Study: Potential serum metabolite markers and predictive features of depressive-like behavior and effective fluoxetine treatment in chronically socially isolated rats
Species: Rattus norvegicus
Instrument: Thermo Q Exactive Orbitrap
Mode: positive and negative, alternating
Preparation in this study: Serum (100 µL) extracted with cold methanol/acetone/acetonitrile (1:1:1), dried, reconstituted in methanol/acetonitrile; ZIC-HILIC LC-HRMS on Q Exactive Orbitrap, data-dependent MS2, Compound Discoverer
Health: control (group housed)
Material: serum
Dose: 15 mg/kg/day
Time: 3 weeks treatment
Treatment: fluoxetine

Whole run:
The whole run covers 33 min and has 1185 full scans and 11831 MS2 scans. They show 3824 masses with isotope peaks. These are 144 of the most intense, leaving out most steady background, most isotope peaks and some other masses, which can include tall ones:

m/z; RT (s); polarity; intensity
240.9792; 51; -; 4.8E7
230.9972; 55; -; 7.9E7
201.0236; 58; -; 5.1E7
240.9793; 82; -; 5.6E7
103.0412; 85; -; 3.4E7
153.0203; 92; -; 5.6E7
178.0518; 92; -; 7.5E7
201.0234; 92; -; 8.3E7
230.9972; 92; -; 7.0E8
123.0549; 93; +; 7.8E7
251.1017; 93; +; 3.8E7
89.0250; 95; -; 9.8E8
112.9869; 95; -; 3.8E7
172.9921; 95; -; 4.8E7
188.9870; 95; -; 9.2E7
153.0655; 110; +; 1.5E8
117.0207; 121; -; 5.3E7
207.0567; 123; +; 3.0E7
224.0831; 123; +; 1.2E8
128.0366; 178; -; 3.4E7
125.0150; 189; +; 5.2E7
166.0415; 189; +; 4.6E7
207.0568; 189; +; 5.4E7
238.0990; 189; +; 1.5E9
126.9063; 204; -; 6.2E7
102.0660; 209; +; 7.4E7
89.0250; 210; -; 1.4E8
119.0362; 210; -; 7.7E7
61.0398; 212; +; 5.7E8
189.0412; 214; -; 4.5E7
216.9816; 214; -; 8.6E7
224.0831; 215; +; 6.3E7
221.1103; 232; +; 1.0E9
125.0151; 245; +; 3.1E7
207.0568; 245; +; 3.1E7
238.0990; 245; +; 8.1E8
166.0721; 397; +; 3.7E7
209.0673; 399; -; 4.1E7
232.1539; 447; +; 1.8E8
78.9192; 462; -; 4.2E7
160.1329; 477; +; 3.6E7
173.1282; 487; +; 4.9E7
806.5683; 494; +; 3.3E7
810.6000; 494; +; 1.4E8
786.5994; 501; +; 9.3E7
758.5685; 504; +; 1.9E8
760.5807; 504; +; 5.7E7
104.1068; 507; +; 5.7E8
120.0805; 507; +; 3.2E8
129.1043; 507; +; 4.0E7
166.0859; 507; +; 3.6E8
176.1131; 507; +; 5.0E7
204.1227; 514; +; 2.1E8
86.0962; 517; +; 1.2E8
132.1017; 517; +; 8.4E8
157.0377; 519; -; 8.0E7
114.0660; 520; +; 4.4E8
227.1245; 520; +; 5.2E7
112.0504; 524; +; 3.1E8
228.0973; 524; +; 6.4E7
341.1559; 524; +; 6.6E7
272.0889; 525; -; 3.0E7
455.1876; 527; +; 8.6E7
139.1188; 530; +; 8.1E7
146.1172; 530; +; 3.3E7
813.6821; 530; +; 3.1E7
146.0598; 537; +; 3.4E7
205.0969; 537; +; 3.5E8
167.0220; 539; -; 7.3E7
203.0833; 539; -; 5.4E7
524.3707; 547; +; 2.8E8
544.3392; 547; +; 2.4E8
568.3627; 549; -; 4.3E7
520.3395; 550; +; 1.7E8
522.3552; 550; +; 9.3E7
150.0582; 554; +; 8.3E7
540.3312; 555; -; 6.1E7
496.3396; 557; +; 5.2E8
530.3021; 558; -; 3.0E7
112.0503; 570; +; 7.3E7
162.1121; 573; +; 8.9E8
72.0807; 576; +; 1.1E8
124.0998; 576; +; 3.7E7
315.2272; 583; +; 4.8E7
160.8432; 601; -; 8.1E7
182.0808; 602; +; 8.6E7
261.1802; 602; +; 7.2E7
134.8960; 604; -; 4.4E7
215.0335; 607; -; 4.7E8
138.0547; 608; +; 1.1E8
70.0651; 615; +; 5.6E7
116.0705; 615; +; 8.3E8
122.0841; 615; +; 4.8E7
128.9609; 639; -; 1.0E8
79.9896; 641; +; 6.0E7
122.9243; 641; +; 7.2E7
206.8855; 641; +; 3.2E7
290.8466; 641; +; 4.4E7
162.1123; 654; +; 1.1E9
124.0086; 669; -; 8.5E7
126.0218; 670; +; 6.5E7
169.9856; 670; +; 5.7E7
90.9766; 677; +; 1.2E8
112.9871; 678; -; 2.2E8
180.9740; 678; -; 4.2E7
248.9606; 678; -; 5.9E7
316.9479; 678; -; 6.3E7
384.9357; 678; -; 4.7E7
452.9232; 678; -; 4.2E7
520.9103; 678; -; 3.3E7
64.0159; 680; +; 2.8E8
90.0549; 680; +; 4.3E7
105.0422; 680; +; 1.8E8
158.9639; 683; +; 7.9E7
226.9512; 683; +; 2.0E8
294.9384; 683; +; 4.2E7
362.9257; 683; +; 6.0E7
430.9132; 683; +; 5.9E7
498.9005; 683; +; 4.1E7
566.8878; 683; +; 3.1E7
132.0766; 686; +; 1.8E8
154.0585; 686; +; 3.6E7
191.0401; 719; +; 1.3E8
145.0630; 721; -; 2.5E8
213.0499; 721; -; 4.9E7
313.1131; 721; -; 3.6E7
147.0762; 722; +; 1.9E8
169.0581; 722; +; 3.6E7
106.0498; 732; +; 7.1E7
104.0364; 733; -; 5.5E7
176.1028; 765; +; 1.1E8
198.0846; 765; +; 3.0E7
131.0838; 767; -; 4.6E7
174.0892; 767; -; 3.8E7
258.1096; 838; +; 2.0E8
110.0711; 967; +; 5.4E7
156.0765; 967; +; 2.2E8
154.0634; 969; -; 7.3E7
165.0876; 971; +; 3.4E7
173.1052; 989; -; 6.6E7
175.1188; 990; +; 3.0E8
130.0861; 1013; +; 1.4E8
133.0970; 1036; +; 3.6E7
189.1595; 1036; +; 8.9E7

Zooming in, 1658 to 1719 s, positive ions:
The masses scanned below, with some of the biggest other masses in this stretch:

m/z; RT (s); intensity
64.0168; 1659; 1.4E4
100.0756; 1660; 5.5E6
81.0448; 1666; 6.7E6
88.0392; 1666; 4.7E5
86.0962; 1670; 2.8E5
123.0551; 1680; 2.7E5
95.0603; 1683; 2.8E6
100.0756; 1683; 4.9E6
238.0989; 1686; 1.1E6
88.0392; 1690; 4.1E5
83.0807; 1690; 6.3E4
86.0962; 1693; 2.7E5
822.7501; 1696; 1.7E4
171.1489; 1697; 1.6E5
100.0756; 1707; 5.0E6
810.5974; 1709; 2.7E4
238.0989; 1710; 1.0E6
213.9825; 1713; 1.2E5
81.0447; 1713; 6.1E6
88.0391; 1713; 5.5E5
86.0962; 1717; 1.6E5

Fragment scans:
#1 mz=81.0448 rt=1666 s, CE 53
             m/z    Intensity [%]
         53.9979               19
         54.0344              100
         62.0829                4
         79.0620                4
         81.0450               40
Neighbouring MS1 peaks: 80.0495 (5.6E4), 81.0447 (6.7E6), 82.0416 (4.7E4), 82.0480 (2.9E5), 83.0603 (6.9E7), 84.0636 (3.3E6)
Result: The ion is C4H5N2+. Estimated probability 0.99.
Structure candidates for C4H4N2 [M+H]+, most likely first: Pyrimidine, c1cncnc1, p=7%; Pyrazine, c1cnccn1, p=7%; Pyridazine, c1ccnnc1, p=3%; not listed, p=83%
Peak formulas, by exact mass: 81.0450 = C4H5N2+ precursor; 54.0344 = C3H4N+ loss of HCN

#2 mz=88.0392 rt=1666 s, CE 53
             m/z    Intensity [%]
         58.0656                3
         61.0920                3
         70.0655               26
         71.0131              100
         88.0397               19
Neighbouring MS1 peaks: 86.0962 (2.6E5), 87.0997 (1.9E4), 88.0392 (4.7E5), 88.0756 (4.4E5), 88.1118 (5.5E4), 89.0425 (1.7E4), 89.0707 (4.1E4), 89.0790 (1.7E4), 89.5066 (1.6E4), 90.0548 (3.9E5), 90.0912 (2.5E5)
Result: The ion is C3H6NO2+. Estimated probability 1.00.
Peak formulas, by exact mass: 88.0397 = C3H6NO2+ precursor; 71.0131 = C3H3O2+ loss of NH3

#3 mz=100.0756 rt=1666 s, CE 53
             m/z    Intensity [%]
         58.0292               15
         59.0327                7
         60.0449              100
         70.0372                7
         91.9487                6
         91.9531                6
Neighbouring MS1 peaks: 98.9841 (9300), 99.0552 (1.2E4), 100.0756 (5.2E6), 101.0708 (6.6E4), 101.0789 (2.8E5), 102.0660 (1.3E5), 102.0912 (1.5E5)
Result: The ion is C5H10NO+. Estimated probability 1.00.
Peak formulas, by exact mass: 60.0449 = C2H6NO+ loss of C3H4; 58.0292 = C2H4NO+ loss of C3H6

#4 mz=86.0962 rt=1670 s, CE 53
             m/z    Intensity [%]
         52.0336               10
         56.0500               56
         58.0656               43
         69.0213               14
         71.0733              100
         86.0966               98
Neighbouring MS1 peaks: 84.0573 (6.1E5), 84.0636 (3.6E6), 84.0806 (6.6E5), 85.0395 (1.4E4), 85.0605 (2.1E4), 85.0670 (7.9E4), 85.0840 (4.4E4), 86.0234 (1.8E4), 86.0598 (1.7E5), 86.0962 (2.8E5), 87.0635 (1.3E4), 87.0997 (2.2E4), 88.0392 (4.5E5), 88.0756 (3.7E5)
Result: The ion is C5H12N+. Estimated probability 1.00. Class: Organonitrogen compounds.
Peak formulas, by exact mass: 86.0966 = C5H12N+ precursor; 58.0656 = C3H8N+ loss of C2H4; 56.0500 = C3H6N+ loss of C2H6

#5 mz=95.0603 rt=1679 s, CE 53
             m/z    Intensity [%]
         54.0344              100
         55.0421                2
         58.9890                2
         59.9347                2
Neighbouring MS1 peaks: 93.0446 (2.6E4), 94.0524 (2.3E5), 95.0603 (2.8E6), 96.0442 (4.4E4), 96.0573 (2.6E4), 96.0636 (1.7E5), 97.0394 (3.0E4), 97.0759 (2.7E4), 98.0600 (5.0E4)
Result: The ion is C5H7N2+. Estimated probability 1.00.
Peak formulas, by exact mass: 54.0344 = C3H4N+ loss of C2H3N

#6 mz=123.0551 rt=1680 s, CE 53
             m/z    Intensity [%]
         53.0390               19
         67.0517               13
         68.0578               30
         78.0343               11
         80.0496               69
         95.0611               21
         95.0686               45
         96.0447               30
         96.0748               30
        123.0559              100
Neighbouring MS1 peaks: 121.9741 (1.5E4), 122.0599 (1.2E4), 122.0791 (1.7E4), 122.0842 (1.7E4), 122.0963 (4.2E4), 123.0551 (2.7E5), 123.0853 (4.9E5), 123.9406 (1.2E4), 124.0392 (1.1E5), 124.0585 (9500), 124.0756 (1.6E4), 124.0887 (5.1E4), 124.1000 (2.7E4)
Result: [M+H]+ of C6H6N2O: Nicotinamide, NC(=O)c1cccnc1. Estimated probability 0.94. Class: Pyridines and derivatives.
Structure candidates for C6H6N2O [M+H]+, most likely first: Nicotinamide, NC(=O)c1cccnc1, p=94%; not listed, p=6%
Peak formulas, by exact mass: 123.0559 = C6H7N2O+ precursor; 96.0447 = C5H6NO+ loss of HCN; 95.0611 = C5H7N2+ loss of CO; 80.0496 = C5H6N+ loss of HNCO; 78.0343 = C5H4N+ loss of CH3NO; 53.0390 = C4H5+ loss of C2H2N2O

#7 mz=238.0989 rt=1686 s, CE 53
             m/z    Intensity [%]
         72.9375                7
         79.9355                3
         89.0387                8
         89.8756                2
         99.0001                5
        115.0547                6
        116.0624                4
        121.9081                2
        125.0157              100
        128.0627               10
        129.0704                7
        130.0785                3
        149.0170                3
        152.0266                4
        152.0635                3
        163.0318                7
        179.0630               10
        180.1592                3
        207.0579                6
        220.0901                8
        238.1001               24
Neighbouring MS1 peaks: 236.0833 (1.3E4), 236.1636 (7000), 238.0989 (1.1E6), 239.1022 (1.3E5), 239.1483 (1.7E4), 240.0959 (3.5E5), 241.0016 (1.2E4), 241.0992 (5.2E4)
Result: The ion is C13H17ClNO+. Estimated probability 1.00. Class: Benzene and substituted derivatives.
Peak formulas, by exact mass: 238.1001 = C13H17ClNO+ precursor; 220.0901 = C13H15ClN+ loss of H2O; 207.0579 = C12H12ClO+ loss of CH5N; 179.0630 = C11H12Cl+ loss of C2H5NO; 163.0318 = C10H8Cl+ loss of C3H9NO; 152.0266 = C8H7ClN+ loss of C5H10O; 129.0704 = C10H9+; 125.0157 = C7H6Cl+; 115.0547 = C9H7+; 99.0001 = C5H4Cl+; 89.0387 = C7H5+

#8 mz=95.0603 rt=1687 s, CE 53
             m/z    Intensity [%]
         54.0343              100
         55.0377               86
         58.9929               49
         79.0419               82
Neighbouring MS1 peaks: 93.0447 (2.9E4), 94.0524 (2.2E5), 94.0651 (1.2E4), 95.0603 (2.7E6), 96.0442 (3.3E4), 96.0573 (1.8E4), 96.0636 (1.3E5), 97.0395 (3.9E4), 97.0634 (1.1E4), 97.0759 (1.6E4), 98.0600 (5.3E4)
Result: The ion is C5H7N2+. Estimated probability 1.00.
Peak formulas, by exact mass: 79.0419 = C5H5N+•; 54.0343 = C3H4N+ loss of C2H3N

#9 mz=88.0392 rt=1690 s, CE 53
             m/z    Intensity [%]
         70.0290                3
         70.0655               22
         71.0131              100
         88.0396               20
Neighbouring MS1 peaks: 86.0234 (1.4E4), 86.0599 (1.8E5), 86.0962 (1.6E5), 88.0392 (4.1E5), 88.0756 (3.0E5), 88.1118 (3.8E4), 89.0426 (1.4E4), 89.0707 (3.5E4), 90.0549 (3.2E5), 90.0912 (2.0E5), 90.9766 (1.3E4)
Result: The ion is C3H6NO2+. Estimated probability 1.00.
Peak formulas, by exact mass: 88.0396 = C3H6NO2+ precursor; 71.0131 = C3H3O2+ loss of NH3

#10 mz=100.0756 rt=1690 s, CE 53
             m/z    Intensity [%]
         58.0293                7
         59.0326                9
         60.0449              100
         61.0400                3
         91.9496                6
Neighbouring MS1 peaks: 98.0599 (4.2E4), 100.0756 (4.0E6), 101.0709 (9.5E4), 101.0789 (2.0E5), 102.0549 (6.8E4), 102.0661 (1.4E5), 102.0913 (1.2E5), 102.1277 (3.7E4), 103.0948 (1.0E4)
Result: The ion is C5H10NO+. Estimated probability 1.00.
Peak formulas, by exact mass: 60.0449 = C2H6NO+ loss of C3H4; 58.0293 = C2H4NO+ loss of C3H6

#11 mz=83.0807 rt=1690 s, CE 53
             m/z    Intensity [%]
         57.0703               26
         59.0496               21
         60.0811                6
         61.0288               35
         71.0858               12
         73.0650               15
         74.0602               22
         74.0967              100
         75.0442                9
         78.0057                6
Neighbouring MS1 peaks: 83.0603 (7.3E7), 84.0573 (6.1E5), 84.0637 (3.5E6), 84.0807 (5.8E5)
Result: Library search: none. No confident formula. The spectrum may be mixed.

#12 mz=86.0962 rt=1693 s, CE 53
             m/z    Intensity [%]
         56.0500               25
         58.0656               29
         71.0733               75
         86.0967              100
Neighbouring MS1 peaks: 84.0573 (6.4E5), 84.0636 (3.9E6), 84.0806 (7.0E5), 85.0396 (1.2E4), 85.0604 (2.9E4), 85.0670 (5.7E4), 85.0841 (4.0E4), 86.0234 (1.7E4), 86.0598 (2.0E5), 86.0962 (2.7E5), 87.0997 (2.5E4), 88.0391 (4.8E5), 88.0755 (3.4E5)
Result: The ion is C5H12N+. Estimated probability 1.00. Class: Organonitrogen compounds.
Peak formulas, by exact mass: 86.0967 = C5H12N+ precursor; 58.0656 = C3H8N+ loss of C2H4; 56.0500 = C3H6N+ loss of C2H6

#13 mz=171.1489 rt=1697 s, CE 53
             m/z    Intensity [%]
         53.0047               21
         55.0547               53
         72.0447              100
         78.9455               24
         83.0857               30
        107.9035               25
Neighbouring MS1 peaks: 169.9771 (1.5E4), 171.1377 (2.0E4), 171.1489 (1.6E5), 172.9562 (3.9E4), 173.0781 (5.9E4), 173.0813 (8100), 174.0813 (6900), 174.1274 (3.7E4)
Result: Likely formula C9H18N2O ([M+H]+, ion C9H19N2O+). Estimated probability 0.93.
Structure candidates for C9H18N2O [M+H]+, most likely first: 3-Cyclohexyl-1,1-dimethylurea, CN(C)C(=O)NC1CCCCC1, p=49%; not listed, p=51%
Peak formulas, by exact mass: 83.0857 = C6H11+ loss of C3H8N2O; 72.0447 = C3H6NO+ loss of C6H13N; 55.0547 = C4H7+

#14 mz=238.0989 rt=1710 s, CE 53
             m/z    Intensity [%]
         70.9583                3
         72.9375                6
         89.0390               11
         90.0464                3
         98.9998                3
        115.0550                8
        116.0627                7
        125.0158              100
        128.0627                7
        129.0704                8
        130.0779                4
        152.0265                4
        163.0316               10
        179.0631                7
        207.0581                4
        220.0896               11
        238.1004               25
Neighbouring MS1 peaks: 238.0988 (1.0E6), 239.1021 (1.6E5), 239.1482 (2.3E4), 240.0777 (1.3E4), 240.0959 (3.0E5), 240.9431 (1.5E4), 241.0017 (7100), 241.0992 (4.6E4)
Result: Formula C13H16ClNO, ion [M+H]+. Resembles Ketamine (CNC1(c2ccccc2Cl)CCCCC1=O) but not peak for peak; possibly an isomer. Belongs to Benzenoids / Benzene and substituted derivatives.
Peak formulas, by exact mass: 238.1004 = C13H17ClNO+ precursor; 163.0316 = C10H8Cl+ loss of C3H9NO; 152.0265 = C8H7ClN+ loss of C5H10O; 129.0704 = C10H9+; 125.0158 = C7H6Cl+; 115.0550 = C9H7+; 98.9998 = C5H4Cl+; 89.0390 = C7H5+

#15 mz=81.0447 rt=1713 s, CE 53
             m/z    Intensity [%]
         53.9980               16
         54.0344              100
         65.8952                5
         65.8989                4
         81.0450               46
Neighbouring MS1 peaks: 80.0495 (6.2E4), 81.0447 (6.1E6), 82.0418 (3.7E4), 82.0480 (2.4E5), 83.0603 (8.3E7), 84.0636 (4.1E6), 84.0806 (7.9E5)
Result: The ion is C4H5N2+. Estimated probability 0.99.
Structure candidates for C4H4N2 [M+H]+, most likely first: Pyrimidine, c1cncnc1, p=7%; Pyrazine, c1cnccn1, p=7%; Pyridazine, c1ccnnc1, p=3%; not listed, p=83%
Peak formulas, by exact mass: 81.0450 = C4H5N2+ precursor; 54.0344 = C3H4N+ loss of HCN

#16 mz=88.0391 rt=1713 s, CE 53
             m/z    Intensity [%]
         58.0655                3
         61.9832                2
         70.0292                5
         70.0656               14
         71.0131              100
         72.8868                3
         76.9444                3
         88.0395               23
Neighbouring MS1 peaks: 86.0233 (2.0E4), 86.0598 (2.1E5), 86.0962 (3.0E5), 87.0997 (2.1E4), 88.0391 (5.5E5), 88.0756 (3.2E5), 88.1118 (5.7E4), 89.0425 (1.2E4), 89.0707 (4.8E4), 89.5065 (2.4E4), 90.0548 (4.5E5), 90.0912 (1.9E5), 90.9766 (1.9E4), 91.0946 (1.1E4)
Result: The ion is C3H6NO2+. Estimated probability 1.00.
Peak formulas, by exact mass: 88.0395 = C3H6NO2+ precursor; 71.0131 = C3H3O2+ loss of NH3; 70.0292 = C3H4NO+ loss of H2O

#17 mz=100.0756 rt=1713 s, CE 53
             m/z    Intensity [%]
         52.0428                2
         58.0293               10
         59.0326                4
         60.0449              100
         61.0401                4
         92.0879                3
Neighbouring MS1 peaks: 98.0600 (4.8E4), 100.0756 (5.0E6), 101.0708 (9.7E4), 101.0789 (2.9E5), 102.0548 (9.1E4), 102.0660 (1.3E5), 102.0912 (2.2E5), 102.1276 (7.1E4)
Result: The ion is C5H10NO+. Estimated probability 1.00.
Peak formulas, by exact mass: 60.0449 = C2H6NO+ loss of C3H4; 58.0293 = C2H4NO+ loss of C3H6

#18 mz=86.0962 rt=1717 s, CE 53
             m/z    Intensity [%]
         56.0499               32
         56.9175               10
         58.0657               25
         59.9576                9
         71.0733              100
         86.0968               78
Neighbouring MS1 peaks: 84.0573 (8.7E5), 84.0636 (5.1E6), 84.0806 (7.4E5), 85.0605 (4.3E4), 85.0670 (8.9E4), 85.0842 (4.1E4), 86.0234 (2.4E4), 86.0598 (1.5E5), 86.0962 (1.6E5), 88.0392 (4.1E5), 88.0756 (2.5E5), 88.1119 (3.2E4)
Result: The ion is C5H12N+. Estimated probability 1.00. Class: Organonitrogen compounds.
Peak formulas, by exact mass: 86.0968 = C5H12N+ precursor; 58.0657 = C3H8N+ loss of C2H4; 56.0499 = C3H6N+ loss of C2H6

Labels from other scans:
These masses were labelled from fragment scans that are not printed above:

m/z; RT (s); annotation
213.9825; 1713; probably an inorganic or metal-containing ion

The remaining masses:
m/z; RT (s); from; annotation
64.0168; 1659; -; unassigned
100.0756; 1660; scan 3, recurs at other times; C5H10NO+ (perhaps background, or a peak's tail)
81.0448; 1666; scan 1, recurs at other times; C4H5N2+ (perhaps background, or a peak's tail)
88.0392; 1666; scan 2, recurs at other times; C3H6NO2+ (perhaps background, or a peak's tail)
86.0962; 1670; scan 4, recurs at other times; C5H12N+ (perhaps background, or a peak's tail)
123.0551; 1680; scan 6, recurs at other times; Nicotinamide, C6H6N2O [M+H]+ (perhaps background, or a peak's tail)
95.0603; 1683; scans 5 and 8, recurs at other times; C5H7N2+ (perhaps background, or a peak's tail)
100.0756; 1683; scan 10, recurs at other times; C5H10NO+ (perhaps background, or a peak's tail)
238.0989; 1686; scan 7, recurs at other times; C13H17ClNO+ (perhaps background, or a peak's tail)
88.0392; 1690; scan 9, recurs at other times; C3H6NO2+ (perhaps background, or a peak's tail)
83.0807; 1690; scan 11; unassigned
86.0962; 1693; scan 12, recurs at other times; C5H12N+ (perhaps background, or a peak's tail)
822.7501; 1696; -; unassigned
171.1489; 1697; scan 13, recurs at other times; probably C9H18N2O [M+H]+ (perhaps background, or a peak's tail)
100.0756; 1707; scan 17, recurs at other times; C5H10NO+ (perhaps background, or a peak's tail)
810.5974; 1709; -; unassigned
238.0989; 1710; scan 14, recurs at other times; tentatively Ketamine or an isomer, C13H16ClNO [M+H]+ (perhaps background, or a peak's tail)
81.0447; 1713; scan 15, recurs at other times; C4H5N2+ (perhaps background, or a peak's tail)
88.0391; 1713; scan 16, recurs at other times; C3H6NO2+ (perhaps background, or a peak's tail)
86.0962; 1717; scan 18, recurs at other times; C5H12N+ (perhaps background, or a peak's tail)